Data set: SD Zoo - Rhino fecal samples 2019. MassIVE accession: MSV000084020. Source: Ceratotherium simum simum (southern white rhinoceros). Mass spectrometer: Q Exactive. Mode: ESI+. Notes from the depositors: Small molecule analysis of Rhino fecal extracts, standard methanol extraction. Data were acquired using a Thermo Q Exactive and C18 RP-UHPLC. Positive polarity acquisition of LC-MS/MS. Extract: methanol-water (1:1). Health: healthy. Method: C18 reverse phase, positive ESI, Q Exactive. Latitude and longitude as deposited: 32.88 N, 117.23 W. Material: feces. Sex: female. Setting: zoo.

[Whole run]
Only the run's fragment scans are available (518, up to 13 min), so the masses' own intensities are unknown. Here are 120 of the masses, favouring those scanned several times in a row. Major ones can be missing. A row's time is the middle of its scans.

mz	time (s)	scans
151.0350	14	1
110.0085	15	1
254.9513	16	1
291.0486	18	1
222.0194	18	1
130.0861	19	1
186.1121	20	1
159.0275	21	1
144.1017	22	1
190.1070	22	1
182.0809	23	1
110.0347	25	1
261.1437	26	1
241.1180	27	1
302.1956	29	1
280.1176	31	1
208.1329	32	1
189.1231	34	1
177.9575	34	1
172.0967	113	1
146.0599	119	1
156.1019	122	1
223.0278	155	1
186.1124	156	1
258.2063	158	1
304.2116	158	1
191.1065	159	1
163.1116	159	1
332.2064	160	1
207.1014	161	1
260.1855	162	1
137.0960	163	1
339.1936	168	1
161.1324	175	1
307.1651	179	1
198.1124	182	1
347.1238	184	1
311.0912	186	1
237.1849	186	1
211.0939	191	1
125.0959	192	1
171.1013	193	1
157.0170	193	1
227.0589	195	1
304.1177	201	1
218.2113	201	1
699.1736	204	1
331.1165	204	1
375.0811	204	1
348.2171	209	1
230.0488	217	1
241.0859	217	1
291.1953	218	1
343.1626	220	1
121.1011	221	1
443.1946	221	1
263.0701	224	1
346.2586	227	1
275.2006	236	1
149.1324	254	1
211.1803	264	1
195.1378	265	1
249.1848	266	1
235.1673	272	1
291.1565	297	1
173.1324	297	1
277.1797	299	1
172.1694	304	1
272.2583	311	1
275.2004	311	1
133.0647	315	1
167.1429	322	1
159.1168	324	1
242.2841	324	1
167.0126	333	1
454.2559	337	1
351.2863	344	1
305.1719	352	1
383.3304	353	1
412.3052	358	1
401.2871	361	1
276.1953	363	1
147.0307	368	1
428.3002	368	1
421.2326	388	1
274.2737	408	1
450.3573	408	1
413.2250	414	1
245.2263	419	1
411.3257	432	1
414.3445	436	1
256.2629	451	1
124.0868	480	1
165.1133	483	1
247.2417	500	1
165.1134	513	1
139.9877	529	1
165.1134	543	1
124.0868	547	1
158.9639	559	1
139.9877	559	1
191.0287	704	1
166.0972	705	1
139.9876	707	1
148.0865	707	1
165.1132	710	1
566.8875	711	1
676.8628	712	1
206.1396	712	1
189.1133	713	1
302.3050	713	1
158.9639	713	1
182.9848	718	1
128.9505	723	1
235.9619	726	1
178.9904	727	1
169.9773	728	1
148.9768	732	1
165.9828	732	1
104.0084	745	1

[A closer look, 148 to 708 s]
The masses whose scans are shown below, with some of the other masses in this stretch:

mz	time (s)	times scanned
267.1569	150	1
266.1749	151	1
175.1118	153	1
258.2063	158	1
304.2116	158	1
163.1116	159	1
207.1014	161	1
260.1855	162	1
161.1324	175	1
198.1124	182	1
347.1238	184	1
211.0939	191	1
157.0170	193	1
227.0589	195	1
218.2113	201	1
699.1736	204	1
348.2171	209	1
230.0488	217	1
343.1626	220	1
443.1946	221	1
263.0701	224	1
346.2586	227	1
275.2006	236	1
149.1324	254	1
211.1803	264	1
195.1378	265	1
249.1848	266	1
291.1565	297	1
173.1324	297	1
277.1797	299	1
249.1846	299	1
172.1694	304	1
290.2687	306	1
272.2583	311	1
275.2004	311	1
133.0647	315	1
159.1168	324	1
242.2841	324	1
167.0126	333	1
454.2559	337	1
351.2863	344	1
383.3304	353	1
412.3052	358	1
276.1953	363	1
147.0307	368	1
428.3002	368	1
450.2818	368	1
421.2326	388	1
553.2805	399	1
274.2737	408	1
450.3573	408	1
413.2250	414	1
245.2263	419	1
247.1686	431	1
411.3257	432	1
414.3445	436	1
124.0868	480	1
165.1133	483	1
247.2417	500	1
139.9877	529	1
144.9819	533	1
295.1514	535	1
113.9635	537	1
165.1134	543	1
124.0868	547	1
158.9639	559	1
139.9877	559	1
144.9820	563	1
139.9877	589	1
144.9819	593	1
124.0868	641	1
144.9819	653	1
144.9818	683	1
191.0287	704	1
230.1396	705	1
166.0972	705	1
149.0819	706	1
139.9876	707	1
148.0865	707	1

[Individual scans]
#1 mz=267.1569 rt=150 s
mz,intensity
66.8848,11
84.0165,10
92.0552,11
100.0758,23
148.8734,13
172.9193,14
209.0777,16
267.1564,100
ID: Best ion formula, uncertain: C13H24NaO4+. A better scan would help confirm this.

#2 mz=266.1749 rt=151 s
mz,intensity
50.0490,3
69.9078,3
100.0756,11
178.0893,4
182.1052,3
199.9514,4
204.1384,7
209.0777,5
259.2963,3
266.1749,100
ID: Ion formula C15H24NO3+; adduct and structure open. A better scan would help confirm this.

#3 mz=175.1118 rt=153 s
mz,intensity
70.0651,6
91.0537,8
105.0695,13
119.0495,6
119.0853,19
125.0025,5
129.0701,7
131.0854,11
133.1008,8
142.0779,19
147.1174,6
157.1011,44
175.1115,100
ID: Precursor loses H2O to 157.1011, C2H2O to 133.1008, C2H6O to 129.0701, C4H8 to 119.0495. Small ions: 157.1011 C12H13+, 133.1008 C10H13+, 131.0854 C10H11+, 129.0701 C10H9+, 119.0853 C9H11+, 105.0695 C8H9+.

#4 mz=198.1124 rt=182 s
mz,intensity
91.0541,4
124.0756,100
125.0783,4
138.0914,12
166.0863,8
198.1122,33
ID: Likely formula C10H15NO3 ([M+H]+, ion C10H16NO3+). (p = 0.73).
Peaks: 198.1122: C10H16NO3+ precursor; 166.0863: C9H12NO2+ loss of CH4O; 138.0914: C8H12NO+ loss of C2H4O2; 124.0756: C7H10NO+ loss of C3H6O2; 91.0541: C7H7+

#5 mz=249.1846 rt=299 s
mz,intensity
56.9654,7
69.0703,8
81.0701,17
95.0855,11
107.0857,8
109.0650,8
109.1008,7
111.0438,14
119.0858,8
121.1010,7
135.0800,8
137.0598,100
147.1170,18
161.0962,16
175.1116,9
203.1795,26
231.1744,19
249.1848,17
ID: Ion formula C16H25O2+; adduct and structure open. (p = 0.99).
Peaks: 249.1848: C16H25O2+ precursor; 231.1744: C16H23O+ loss of H2O; 203.1795: C15H23+ loss of CH2O2; 175.1116: C12H15O+ loss of C4H10O; 161.0962: C11H13O+ loss of C5H12O; 147.1170: C11H15+; 137.0598: C8H9O2+; 135.0800: C9H11O+; 121.1010: C9H13+; 119.0858: C9H11+; 111.0438: C6H7O2+; 109.1008: C8H13+; 109.0650: C7H9O+; 107.0857: C8H11+; 95.0855: C7H11+; 81.0701: C6H9+; 69.0703: C5H9+

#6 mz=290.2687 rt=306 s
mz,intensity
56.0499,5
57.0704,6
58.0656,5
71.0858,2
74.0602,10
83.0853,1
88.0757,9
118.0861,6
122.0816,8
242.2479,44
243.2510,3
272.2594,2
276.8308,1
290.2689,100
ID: Likely formula C16H35NO3 ([M+H]+, ion C16H36NO3+). (p = 0.90). Likely class: Organonitrogen compounds.
Peaks: 290.2689: C16H36NO3+ precursor; 272.2594: C16H34NO2+ loss of H2O; 242.2479: C15H32NO+ loss of CH4O2; 122.0816: C4H12NO3+; 118.0861: C5H12NO2+; 88.0757: C4H10NO+; 74.0602: C3H8NO+; 71.0858: C5H11+; 58.0656: C3H8N+; 57.0704: C4H9+; 56.0499: C3H6N+
Ranked candidates for C16H35NO3 [M+H]+: N,N-bis(2-hydroxyethyl)dodecan-1-amine oxide, CCCCCCCCCCCC[N+]([O-])(CCO)CCO 0.49; something else 0.51

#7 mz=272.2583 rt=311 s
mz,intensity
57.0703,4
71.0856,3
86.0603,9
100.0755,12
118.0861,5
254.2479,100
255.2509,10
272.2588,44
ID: Likely formula C16H33NO2 ([M+H]+, ion C16H34NO2+). (p = 0.81).
Peaks: 272.2588: C16H34NO2+ precursor; 254.2479: C16H32NO+ loss of H2O; 118.0861: C5H12NO2+; 100.0755: C5H10NO+; 86.0603: C4H8NO+; 57.0703: C4H9+
Ranked candidates for C16H33NO2 [M+H]+: CCCCCCCCCCCCN1CCOC(O)C1 (in silico) 0.11; something else 0.89

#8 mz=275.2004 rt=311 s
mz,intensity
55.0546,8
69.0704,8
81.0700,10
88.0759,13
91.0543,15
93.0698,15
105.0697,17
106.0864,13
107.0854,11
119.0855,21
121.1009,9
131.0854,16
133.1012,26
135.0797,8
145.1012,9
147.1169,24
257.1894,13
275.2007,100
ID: Ion formula C18H27O2+; adduct and structure open. (p = 1.00).
Peaks: 275.2007: C18H27O2+ precursor; 257.1894: C18H25O+ loss of H2O; 147.1169: C11H15+; 145.1012: C11H13+; 135.0797: C9H11O+; 133.1012: C10H13+; 131.0854: C10H11+; 121.1009: C9H13+; 119.0855: C9H11+; 107.0854: C8H11+; 105.0697: C8H9+; 93.0698: C7H9+; 91.0543: C7H7+; 81.0700: C6H9+; 69.0704: C5H9+; 55.0546: C4H7+

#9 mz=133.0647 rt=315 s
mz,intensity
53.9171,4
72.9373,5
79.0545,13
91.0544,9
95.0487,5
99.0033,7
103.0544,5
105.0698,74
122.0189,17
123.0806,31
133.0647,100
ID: Ion formula C9H9O+; adduct and structure open. (p = 1.00). Likely class: Benzene and substituted derivatives.
Peaks: 133.0647: C9H9O+ precursor; 105.0698: C8H9+ loss of CO; 103.0544: C8H7+ loss of CH2O; 95.0487: C6H7O+ loss of C3H2; 91.0544: C7H7+ loss of C2H2O; 79.0545: C6H7+ loss of C3H2O

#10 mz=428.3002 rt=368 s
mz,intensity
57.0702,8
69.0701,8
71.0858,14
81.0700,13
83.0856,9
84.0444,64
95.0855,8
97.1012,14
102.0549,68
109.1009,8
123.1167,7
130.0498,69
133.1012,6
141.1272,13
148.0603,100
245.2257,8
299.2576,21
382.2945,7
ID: Likely formula C23H41NO6 ([M+H]+, ion C23H42NO6+). (p = 0.93). Likely class: Carboxylic acids and derivatives.
Peaks: 382.2945: C22H40NO4+ loss of CH2O2; 299.2576: C18H35O3+; 245.2257: C18H29+; 148.0603: C5H10NO4+; 141.1272: C9H17O+; 133.1012: C10H13+; 130.0498: C5H8NO3+; 123.1167: C9H15+; 109.1009: C8H13+; 102.0549: C4H8NO2+; 97.1012: C7H13+; 95.0855: C7H11+; 84.0444: C4H6NO+; 83.0856: C6H11+; 81.0700: C6H9+; 71.0858: C5H11+; 69.0701: C5H9+; 57.0702: C4H9+

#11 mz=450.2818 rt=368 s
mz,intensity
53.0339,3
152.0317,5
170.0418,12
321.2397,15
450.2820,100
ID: Elutes with scan 10, and the two masses fit one molecule, C23H41NO6, as [M+H]+ there and [M+Na]+ here. That would make the ion C23H41NNaO6+.
Peaks: 450.2820: C23H41NNaO6+ precursor; 321.2397: C18H34NaO3+; 170.0418: C5H9NNaO4+; 152.0317: C5H7NNaO3+

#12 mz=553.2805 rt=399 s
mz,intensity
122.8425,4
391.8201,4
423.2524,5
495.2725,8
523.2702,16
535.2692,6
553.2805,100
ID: Ion C26H34FN10O3+; neutral C26H33FN10O3, RDBE 15; structure open.
Peaks: 553.2805: C26H34FN10O3+ precursor; 535.2692: C26H32FN10O2+ loss of H2O; 523.2702: C25H32FN10O2+ loss of CH2O; 495.2725: C24H32FN10O+ loss of C2H2O2

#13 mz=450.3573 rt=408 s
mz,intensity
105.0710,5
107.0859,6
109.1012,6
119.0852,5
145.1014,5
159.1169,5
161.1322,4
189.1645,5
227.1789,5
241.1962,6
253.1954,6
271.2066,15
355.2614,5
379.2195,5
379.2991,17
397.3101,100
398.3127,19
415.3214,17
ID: Likely formula C27H44O4 ([M+NH4]+, ion C27H48NO4+). (p = 0.95). Likely class: Steroids and steroid derivatives.
Peaks: 415.3214: C27H43O3+ loss of H2O + NH3; 397.3101: C27H41O2+ loss of 2 H2O + NH3; 379.2991: C27H39O+; 227.1789: C17H23+; 189.1645: C14H21+; 161.1322: C12H17+; 159.1169: C12H15+; 145.1014: C11H13+; 119.0852: C9H11+; 109.1012: C8H13+; 107.0859: C8H11+
Ranked candidates for C27H44O4 [M+NH4]+: 3beta,7alpha-Dihydroxy-5-cholestenoate, CC(CCCC(C)C1CCC2C3C(O)C=C4CC(O)CCC4(C)C3CCC12C)C(=O)O 0.24; CC12CCC3C(C(CCCCCCCC(=O)O)CC4CC(=O)CCC43C)C1CCC2O 0.05; something else 0.71

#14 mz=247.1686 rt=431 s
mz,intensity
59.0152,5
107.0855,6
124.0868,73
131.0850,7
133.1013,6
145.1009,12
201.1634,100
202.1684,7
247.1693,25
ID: Ion formula C16H23O2+; adduct and structure open. (p = 1.00).
Peaks: 247.1693: C16H23O2+ precursor; 201.1634: C15H21+ loss of CH2O2; 145.1009: C11H13+; 133.1013: C10H13+; 131.0850: C10H11+; 107.0855: C8H11+

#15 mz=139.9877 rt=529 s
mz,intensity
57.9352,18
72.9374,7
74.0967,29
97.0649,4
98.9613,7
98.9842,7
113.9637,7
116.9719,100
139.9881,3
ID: Reads as inorganic or metal-containing ion. (p = 0.80)

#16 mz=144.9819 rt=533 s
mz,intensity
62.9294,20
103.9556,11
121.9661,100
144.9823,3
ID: Reads as inorganic or metal-containing ion. (p = 0.80)

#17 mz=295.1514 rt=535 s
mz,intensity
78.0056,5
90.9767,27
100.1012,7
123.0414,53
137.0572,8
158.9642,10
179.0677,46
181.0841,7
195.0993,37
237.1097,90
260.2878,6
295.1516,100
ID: Likely formula C14H24O5 ([M+Na]+, ion C14H24NaO5+). (p = 0.82).
Peaks: 295.1516: C14H24NaO5+ precursor; 237.1097: C11H18NaO4+ loss of C3H6O; 195.0993: C9H16NaO3+; 181.0841: C8H14NaO3+; 179.0677: C8H12NaO3+; 137.0572: C6H10NaO2+; 123.0414: C5H8NaO2+
Ranked candidates for C14H24O5 [M+Na]+: CC(CC1COC(C)(C)O1)C1OC(C)(C)OC1C=O 0.10; CC=CC1OC(C)(C)OC1C(O)C1COC(C)(C)O1 0.05; something else 0.85

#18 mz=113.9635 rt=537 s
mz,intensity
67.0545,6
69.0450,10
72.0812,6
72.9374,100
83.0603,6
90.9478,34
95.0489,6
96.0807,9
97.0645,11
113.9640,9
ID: Likely iron adduct ion: FeC2H4NO+. (p = 0.97)

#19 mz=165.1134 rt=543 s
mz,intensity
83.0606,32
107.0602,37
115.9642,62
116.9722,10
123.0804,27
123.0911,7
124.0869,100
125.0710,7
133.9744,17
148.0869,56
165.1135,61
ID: Best ion formula, uncertain: C8H13N4+. (p = 0.88).
Peaks: 165.1135: C8H13N4+ precursor; 148.0869: C8H10N3+ loss of NH3; 124.0869: C6H10N3+ loss of C2H3N; 123.0911: C7H11N2+ loss of CH2N2; 107.0602: C6H7N2+ loss of C2H6N2; 83.0606: C4H7N2+ loss of C4H6N2

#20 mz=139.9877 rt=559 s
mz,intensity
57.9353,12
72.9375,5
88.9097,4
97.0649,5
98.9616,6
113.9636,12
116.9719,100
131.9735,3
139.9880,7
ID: Reads as inorganic or metal-containing ion. (p = 0.80)

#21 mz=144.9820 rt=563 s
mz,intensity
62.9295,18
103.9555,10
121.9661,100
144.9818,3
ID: Reads as inorganic or metal-containing ion. (p = 0.80)

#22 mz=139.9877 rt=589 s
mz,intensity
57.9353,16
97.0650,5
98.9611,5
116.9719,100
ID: Reads as inorganic or metal-containing ion. (p = 0.80)

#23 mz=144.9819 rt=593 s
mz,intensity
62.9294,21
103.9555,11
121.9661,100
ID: Reads as inorganic or metal-containing ion. (p = 0.80)

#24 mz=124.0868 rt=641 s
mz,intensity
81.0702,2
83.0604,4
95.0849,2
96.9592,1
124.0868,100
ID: Ion formula C6H10N3+; adduct and structure open.

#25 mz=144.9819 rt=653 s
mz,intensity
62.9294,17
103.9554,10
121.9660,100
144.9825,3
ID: Reads as inorganic or metal-containing ion. (p = 0.80)

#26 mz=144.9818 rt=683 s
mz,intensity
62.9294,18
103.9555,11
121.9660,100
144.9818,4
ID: Reads as inorganic or metal-containing ion. (p = 0.80)

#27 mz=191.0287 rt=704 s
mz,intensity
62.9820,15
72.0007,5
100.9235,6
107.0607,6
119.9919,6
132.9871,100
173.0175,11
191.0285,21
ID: Reads as inorganic or metal-containing ion. (p = 0.80)

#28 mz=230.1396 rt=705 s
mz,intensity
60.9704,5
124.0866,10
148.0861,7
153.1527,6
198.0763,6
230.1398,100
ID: Ion formula C12H16N5+; adduct and structure open. A better scan would help confirm this. (p = 0.98).
Peaks: 230.1398: C12H16N5+ precursor; 148.0861: C8H10N3+ loss of C4H6N2; 124.0866: C6H10N3+

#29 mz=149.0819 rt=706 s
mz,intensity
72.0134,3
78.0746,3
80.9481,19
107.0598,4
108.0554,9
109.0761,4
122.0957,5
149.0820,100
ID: Ion formula C7H9N4+; adduct and structure open.

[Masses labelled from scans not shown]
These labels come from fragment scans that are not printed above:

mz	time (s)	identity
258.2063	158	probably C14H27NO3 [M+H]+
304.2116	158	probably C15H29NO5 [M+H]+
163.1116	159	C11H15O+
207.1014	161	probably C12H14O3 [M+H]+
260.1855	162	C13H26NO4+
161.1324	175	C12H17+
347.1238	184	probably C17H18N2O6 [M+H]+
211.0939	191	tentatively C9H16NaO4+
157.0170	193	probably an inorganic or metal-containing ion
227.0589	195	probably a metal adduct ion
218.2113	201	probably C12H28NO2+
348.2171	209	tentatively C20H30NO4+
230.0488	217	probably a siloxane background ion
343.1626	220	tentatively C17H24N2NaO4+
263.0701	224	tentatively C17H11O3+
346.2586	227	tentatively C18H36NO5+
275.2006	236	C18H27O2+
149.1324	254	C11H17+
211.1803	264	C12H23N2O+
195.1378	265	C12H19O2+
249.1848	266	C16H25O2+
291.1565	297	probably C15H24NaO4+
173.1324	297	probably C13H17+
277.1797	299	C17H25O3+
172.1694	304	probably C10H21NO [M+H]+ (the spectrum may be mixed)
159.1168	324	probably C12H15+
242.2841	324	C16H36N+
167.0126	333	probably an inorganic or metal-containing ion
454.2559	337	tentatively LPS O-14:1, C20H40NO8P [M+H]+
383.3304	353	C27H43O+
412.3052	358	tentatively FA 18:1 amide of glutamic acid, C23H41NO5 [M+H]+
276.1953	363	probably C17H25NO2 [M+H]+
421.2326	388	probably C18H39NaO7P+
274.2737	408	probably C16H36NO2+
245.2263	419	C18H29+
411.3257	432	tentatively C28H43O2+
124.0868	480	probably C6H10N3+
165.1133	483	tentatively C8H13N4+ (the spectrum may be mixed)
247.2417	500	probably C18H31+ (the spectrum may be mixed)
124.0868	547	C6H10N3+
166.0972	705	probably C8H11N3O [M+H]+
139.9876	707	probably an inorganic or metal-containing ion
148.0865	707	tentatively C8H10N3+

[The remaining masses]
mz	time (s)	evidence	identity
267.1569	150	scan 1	tentatively C13H24NaO4+
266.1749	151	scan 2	probably C15H24NO3+
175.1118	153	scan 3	unlabelled
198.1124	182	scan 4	probably C10H15NO3 [M+H]+
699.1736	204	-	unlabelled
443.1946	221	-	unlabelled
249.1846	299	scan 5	C16H25O2+
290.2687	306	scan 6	probably C16H35NO3 [M+H]+
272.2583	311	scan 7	probably C16H33NO2 [M+H]+
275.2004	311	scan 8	C18H27O2+
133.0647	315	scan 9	C9H9O+
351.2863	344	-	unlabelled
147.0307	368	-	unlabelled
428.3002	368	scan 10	probably C23H41NO6 [M+H]+
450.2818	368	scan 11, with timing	probably [M+Na]+ of the molecule that gives 428.3002 (C23H41NO6)
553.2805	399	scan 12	C26H34FN10O3+
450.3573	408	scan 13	probably C27H44O4 [M+NH4]+
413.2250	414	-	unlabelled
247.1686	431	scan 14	C16H23O2+
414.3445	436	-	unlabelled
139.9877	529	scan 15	probably an inorganic or metal-containing ion
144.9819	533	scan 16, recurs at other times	probably an inorganic or metal-containing ion (perhaps background, or a peak's tail)
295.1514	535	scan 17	probably C14H24O5 [M+Na]+
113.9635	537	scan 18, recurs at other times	probably an iron adduct ion (perhaps background, or a peak's tail)
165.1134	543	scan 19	tentatively C8H13N4+
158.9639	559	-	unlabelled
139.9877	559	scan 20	probably an inorganic or metal-containing ion
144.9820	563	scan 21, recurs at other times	probably an inorganic or metal-containing ion (perhaps background, or a peak's tail)
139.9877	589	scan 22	probably an inorganic or metal-containing ion
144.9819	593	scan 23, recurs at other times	probably an inorganic or metal-containing ion (perhaps background, or a peak's tail)
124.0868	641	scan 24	probably C6H10N3+
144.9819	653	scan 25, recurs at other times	probably an inorganic or metal-containing ion (perhaps background, or a peak's tail)
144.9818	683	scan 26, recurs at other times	probably an inorganic or metal-containing ion (perhaps background, or a peak's tail)
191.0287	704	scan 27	probably an inorganic or metal-containing ion
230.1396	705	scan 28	probably C12H16N5+
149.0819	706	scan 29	probably C7H9N4+

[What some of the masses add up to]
- At 368 s, 2 masses probably come from one molecule, C23H41NO6: 428.3002 [M+H]+ and 450.2818 [M+Na]+.